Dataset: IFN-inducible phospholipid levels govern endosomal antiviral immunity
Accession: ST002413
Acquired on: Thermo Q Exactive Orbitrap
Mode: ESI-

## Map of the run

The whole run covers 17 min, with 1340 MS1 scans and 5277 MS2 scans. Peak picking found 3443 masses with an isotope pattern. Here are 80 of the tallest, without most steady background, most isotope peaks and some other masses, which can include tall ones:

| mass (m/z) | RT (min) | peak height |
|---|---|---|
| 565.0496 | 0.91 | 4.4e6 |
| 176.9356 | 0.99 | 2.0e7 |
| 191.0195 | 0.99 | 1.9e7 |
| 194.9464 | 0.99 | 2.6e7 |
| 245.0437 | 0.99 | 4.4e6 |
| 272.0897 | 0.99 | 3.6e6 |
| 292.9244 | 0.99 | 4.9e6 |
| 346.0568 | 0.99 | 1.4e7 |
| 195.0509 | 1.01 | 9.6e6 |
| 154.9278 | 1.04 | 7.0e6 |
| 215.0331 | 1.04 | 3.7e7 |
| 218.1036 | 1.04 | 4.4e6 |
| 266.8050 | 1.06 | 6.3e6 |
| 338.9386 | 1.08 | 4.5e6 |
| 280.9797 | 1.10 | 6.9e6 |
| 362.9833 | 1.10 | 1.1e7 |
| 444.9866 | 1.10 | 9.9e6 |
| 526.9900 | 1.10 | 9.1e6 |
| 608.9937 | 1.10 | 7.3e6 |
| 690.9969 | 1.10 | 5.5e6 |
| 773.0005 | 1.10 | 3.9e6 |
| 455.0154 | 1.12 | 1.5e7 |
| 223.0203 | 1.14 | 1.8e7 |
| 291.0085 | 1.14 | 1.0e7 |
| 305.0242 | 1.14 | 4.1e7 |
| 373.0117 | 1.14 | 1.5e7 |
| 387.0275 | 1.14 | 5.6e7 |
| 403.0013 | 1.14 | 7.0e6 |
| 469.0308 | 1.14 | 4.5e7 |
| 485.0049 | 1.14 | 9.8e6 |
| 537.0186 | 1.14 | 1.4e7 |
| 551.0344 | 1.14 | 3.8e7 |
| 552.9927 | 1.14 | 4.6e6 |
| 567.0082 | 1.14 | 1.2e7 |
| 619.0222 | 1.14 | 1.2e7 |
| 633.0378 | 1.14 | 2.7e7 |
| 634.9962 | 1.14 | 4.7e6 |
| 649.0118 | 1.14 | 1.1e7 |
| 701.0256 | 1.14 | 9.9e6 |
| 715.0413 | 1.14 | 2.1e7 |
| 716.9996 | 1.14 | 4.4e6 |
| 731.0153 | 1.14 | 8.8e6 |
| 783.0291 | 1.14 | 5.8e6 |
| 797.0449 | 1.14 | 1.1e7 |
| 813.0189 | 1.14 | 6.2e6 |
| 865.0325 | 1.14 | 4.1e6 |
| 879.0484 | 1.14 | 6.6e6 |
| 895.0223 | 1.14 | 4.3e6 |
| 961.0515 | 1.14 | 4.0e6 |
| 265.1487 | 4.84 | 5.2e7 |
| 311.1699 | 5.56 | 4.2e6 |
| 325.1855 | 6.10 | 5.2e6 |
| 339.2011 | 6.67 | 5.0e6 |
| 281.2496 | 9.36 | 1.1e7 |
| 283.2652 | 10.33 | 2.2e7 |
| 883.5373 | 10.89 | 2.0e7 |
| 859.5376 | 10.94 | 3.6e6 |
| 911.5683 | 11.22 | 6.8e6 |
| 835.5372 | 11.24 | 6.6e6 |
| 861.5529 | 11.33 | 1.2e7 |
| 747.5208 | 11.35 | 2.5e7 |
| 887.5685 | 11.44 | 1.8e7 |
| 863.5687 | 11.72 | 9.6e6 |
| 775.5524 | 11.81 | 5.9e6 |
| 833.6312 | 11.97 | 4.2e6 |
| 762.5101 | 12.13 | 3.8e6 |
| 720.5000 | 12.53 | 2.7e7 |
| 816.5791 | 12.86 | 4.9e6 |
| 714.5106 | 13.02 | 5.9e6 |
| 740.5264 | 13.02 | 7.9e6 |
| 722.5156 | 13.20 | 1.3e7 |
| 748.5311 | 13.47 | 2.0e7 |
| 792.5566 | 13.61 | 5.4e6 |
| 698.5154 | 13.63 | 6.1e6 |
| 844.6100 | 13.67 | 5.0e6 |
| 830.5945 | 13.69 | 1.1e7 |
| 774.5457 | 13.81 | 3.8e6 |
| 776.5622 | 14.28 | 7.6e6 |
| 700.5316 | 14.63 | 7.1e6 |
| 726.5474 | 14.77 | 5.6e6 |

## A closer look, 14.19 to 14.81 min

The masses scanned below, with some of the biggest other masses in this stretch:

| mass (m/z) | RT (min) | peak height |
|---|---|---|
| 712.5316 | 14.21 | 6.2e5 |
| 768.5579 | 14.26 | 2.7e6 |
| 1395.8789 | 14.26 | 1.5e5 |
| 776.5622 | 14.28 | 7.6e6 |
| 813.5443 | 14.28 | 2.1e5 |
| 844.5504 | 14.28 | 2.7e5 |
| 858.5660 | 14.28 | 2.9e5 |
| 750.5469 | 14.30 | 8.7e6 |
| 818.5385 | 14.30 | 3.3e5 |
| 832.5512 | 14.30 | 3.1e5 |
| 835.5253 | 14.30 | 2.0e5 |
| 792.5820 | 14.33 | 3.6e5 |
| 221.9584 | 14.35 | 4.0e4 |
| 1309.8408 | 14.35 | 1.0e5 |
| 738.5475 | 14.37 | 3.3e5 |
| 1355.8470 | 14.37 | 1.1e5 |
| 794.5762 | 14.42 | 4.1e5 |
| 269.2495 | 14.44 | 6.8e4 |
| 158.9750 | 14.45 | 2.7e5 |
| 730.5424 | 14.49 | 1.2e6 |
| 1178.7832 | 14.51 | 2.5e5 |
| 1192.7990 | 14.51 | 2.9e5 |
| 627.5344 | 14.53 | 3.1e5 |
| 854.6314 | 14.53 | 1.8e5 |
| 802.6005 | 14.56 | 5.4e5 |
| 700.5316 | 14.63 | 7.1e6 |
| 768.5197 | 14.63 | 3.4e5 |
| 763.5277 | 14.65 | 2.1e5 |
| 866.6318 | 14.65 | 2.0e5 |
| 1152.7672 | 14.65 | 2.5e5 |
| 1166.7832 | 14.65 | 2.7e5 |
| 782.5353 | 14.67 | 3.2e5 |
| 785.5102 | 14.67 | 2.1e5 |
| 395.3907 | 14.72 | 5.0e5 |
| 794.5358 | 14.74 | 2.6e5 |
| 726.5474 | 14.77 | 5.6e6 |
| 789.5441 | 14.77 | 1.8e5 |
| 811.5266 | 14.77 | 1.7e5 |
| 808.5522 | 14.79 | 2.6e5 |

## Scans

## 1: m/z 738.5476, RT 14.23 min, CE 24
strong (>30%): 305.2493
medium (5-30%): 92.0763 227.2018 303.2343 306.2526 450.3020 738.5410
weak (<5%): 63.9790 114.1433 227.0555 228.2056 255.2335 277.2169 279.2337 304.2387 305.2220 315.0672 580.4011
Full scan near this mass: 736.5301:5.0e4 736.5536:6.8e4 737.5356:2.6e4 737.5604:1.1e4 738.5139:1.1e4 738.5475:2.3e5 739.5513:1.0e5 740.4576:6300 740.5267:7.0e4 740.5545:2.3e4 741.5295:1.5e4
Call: Likely formula C42H78NO7P ([M-H]-, ion C42H77NO7P-). Likely class: Glycerophospholipids.
Fragment ions:
  m/z 227.2018 C14H27O2-
  m/z 255.2335 C16H31O2-
  m/z 279.2337 C18H31O2-
  m/z 303.2343 C20H31O2-
  m/z 305.2493 C20H33O2-
  m/z 738.5410 precursor

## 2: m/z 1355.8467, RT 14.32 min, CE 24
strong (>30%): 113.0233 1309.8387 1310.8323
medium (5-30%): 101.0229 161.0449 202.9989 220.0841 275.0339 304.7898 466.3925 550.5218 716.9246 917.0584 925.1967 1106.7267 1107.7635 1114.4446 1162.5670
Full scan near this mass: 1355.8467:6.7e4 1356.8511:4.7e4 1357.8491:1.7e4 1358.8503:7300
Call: Ion formula probably C67H123N2O25-. Another ion of the same compound would help confirm this.

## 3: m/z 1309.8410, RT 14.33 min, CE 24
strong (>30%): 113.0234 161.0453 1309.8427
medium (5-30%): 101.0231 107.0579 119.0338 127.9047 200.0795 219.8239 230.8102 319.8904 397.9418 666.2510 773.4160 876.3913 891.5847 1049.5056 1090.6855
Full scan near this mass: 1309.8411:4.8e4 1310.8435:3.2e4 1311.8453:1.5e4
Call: Elutes with scan 2, which has this ion among its fragments, so it may be a piece formed before the scan. Going by this scan only: Ion formula probably C66H121N2O23-. This scan alone may not settle the call.

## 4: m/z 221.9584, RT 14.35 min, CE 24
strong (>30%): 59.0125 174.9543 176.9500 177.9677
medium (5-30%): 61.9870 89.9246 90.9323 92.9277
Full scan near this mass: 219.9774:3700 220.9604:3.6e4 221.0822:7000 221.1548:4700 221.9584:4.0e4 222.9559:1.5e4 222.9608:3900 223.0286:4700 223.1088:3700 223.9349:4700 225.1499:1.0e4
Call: Likely inorganic or metal-containing ion.

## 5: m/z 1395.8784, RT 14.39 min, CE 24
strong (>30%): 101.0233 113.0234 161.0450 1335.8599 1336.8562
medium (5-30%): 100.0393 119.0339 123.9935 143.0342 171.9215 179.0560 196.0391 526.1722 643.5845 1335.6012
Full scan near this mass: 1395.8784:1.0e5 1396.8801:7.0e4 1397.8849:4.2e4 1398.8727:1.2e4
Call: Ion formula probably C70H127N2O25-. Another ion of the same compound would help confirm this.

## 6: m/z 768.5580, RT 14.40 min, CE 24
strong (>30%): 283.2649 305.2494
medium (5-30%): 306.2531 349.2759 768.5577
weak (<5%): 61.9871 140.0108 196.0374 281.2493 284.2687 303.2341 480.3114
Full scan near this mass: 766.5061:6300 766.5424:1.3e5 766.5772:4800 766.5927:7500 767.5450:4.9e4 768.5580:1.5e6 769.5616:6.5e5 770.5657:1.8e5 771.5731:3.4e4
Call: Lipid: PE 18:0_20:3 (C43H80NO8P, [M-H]-). Double-bond positions are not determined.
Fragment ions:
  m/z 283.2649 C18H35O2-
  m/z 303.2341 C20H31O2-
  m/z 305.2494 C20H33O2-
  m/z 349.2759 C22H37O3-
  m/z 480.3114 C23H47NO7P-
  m/z 768.5577 precursor

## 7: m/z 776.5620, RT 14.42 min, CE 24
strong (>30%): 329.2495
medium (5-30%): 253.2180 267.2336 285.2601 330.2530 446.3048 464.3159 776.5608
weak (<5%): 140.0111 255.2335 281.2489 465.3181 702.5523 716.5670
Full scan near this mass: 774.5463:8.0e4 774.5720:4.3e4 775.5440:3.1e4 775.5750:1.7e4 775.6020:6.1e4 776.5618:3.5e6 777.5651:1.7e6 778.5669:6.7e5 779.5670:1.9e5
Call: Composition C45H79NO7P-; not identified further. Likely class: Glycerophospholipids.
Fragment ions:
  m/z 253.2180 C16H29O2-
  m/z 255.2335 C16H31O2-
  m/z 267.2336 C17H31O2-
  m/z 285.2601 C21H33-
  m/z 329.2495 C22H33O2-
  m/z 446.3048 C23H45NO5P-
  m/z 464.3159 C23H47NO6P-
  m/z 776.5608 precursor

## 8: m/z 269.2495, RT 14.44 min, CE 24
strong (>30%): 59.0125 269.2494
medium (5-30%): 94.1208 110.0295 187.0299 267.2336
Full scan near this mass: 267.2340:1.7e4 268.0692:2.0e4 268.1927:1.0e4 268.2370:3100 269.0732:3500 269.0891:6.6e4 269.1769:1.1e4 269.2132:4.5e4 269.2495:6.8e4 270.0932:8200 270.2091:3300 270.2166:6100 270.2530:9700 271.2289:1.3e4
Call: Composition C17H33O2-; not identified further. Possibly formed in the source. The spectrum may be mixed.

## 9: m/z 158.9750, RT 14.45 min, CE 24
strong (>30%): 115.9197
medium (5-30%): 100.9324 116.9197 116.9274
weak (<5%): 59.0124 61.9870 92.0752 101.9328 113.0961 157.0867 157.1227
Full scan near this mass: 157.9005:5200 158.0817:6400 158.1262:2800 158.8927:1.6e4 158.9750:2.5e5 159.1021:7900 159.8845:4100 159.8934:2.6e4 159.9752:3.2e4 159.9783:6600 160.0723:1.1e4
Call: Likely inorganic or metal-containing ion.

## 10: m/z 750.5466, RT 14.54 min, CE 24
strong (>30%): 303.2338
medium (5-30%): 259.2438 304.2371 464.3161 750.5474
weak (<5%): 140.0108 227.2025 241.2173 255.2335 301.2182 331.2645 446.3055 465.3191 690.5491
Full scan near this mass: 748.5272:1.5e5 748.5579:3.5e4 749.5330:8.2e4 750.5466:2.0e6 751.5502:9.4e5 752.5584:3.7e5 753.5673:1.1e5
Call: Likely formula C43H78NO7P ([M-H]-, ion C43H77NO7P-). Likely class: Glycerophospholipids.
Fragment ions:
  m/z 241.2173 C15H29O2-
  m/z 255.2335 C16H31O2-
  m/z 259.2438 C19H31-
  m/z 303.2338 C20H31O2-
  m/z 446.3055 C23H45NO5P-
  m/z 464.3161 C23H47NO6P-
  m/z 750.5474 precursor

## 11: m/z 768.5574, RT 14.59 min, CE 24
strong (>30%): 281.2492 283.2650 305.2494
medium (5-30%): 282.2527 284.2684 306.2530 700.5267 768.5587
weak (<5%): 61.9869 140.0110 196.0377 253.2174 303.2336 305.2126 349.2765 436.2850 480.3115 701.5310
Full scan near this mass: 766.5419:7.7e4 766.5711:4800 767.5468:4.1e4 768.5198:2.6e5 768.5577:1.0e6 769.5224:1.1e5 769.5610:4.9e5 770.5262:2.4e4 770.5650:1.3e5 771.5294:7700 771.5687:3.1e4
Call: Fragments are those of a phosphatidylethanolamine. Mass fits PE 18:0_20:3, C43H80NO8P, as [M-H]-.
Fragment ions:
  m/z 196.0377 C5H11NO5P-
  m/z 281.2492 C18H33O2-
  m/z 283.2650 C18H35O2-
  m/z 305.2494 C20H33O2-
  m/z 349.2765 C22H37O3-
  m/z 480.3115 C23H47NO7P-
  m/z 768.5587 precursor

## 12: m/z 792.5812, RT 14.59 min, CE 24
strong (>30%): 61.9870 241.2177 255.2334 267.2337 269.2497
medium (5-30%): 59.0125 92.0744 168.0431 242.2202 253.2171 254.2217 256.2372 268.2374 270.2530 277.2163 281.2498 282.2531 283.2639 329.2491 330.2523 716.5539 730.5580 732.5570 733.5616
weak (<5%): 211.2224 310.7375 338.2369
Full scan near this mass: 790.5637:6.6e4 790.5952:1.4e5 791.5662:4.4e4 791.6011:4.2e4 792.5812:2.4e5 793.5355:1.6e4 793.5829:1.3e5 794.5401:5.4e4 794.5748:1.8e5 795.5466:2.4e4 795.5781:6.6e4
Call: Lipid: PC 33:0 (C41H82NO8P, [M+HCOO]-).
Fragment ions:
  m/z 168.0431 C4H11NO4P-
  m/z 241.2177 C15H29O2-
  m/z 253.2171 C16H29O2-
  m/z 255.2334 C16H31O2-
  m/z 267.2337 C17H31O2-
  m/z 269.2497 C17H33O2-
  m/z 281.2498 C18H33O2-
  m/z 283.2639 C18H35O2-
  m/z 329.2491 C22H33O2-
  m/z 732.5570 C40H79NO8P- loss of C2H4O2

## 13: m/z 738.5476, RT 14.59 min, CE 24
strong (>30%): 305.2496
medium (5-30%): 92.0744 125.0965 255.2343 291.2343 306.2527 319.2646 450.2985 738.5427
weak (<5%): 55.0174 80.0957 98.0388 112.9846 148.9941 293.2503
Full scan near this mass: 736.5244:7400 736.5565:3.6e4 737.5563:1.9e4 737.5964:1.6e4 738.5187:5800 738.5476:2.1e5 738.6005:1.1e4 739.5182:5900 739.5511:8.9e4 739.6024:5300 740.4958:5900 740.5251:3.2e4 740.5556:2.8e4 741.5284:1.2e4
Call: Likely formula C42H78NO7P ([M-H]-, ion C42H77NO7P-).
Fragment ions:
  m/z 125.0965 C8H13O-
  m/z 255.2343 C16H31O2-
  m/z 291.2343 C19H31O2-
  m/z 305.2496 C20H33O2-
  m/z 319.2646 C21H35O2-
  m/z 738.5427 precursor

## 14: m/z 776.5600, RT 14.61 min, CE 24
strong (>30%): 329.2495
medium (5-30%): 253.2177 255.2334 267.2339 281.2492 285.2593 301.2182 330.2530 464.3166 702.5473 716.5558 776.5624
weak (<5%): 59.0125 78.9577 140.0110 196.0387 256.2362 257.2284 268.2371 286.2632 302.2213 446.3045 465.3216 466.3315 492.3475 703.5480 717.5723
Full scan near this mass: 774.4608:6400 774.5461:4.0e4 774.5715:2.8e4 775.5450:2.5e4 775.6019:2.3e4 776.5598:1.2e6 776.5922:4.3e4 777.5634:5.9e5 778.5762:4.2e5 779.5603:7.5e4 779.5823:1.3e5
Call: Likely formula C45H80NO7P ([M-H]-, ion C45H79NO7P-). Likely class: Glycerophospholipids.
Fragment ions:
  m/z 253.2177 C16H29O2-
  m/z 255.2334 C16H31O2-
  m/z 267.2339 C17H31O2-
  m/z 281.2492 C18H33O2-
  m/z 285.2593 C21H33-
  m/z 301.2182 C20H29O2-
  m/z 329.2495 C22H33O2-
  m/z 446.3045 C23H45NO5P-
  m/z 464.3166 C23H47NO6P-
  m/z 776.5624 precursor

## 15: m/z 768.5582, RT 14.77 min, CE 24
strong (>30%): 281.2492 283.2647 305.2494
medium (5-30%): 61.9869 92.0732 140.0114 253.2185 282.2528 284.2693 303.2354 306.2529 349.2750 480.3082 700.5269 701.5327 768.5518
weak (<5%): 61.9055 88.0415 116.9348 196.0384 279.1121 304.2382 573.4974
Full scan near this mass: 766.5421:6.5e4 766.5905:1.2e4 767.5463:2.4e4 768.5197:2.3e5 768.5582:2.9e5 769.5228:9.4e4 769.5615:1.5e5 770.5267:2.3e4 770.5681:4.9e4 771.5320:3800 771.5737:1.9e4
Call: Appears at about the same time as scan 12, and together they fit one molecule, C41H82NO8P, as [M+HCOO]- there and [M+Na-2H]- here. From this scan alone: The fragments point to phosphatidylethanolamine: PE 18:0_20:3, C43H80NO8P, [M-H]-.
Fragment ions:
  m/z 140.0114 C2H7NO4P-
  m/z 196.0384 C5H11NO5P-
  m/z 253.2185 C16H29O2-
  m/z 281.2492 C18H33O2-
  m/z 283.2647 C18H35O2-
  m/z 305.2494 C20H33O2-
  m/z 349.2750 C22H37O3-
  m/z 768.5518 precursor

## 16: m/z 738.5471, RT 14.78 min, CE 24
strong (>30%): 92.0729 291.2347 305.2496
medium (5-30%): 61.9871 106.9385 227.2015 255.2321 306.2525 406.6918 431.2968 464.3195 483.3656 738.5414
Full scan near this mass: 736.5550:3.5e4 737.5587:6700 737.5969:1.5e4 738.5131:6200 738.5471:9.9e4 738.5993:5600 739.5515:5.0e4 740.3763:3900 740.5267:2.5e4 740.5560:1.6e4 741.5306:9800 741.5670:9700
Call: Composition C42H77NO7P-; not identified further.
Fragment ions:
  m/z 227.2015 C14H27O2-
  m/z 305.2496 C20H33O2-
  m/z 738.5414 precursor

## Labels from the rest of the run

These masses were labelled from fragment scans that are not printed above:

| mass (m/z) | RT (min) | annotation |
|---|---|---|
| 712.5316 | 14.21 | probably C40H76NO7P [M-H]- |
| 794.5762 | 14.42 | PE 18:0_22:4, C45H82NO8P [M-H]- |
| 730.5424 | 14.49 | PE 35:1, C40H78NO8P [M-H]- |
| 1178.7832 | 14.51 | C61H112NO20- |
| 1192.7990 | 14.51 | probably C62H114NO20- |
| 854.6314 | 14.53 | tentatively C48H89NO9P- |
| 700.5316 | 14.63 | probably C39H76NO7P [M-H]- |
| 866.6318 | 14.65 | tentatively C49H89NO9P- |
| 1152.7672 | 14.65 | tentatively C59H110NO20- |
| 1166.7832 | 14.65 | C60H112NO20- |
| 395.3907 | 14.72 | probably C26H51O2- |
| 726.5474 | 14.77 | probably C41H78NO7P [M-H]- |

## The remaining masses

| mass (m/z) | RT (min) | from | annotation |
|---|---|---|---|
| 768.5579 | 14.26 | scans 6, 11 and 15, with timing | PE 18:0_20:3, C43H80NO8P [M-H]-, though it may just be [M+Na-2H]- of the molecule that gives 792.5820 (PC 33:0) |
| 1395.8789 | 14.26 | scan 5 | tentatively C70H127N2O25- |
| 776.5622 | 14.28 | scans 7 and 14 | probably C45H80NO7P [M-H]- |
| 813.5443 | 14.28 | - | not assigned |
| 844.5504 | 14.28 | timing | probably [M-H+HCOONa]- of the molecule that gives 776.5622 (C45H80NO7P) |
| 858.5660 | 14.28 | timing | probably [M-H+CH3COONa]- of the molecule that gives 776.5622 (C45H80NO7P) |
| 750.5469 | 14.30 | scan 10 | probably C43H78NO7P [M-H]- |
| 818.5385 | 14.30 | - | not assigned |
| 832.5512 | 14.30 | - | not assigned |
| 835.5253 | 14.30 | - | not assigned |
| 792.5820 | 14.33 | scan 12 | PC 33:0, C41H82NO8P [M+HCOO]- |
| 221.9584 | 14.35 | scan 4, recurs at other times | probably an inorganic or metal-containing ion (perhaps background, or a peak's tail) |
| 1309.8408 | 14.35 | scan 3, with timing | C66H121N2O23-, probably an in-source fragment of the molecule that gives 1355.8470 (tentatively C67H123N2O25-) |
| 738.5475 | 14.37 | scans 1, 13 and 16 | probably C42H78NO7P [M-H]- |
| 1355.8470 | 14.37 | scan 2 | tentatively C67H123N2O25- |
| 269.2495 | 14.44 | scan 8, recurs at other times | probably C17H33O2- (the spectrum may be mixed) (perhaps background, or a peak's tail) |
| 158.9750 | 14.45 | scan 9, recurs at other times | probably an inorganic or metal-containing ion (perhaps background, or a peak's tail) |
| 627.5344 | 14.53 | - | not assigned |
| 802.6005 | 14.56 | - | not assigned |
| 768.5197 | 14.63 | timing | probably [M-H+HCOONa]- of the molecule that gives 700.5316 (C39H76NO7P) |
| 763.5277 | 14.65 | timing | probably [M+NO3]- of the molecule that gives 700.5316 (C39H76NO7P) |
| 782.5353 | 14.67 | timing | probably [M-H+CH3COONa]- of the molecule that gives 700.5316 (C39H76NO7P) |
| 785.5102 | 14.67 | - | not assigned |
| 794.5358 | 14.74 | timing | probably [M-H+HCOONa]- of the molecule that gives 726.5474 (C41H78NO7P) |
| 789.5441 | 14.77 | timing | probably [M+NO3]- of the molecule that gives 726.5474 (C41H78NO7P) |
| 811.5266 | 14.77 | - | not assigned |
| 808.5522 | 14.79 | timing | probably [M-H+CH3COONa]- of the molecule that gives 726.5474 (C41H78NO7P) |

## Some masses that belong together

- At 14.28 min, 3 masses probably come from one molecule, C45H80NO7P: 776.5622 [M-H]-, 844.5504 [M-H+HCOONa]- and 858.5660 [M-H+CH3COONa]-.
- At 14.63 min, 4 masses probably come from one molecule, C39H76NO7P: 700.5316 [M-H]-, 763.5277 [M+NO3]-, 768.5197 [M-H+HCOONa]- and 782.5353 [M-H+CH3COONa]-.
- At 14.77 min, 4 masses probably come from one molecule, C41H78NO7P: 726.5474 [M-H]-, 789.5441 [M+NO3]-, 794.5358 [M-H+HCOONa]- and 808.5522 [M-H+CH3COONa]-.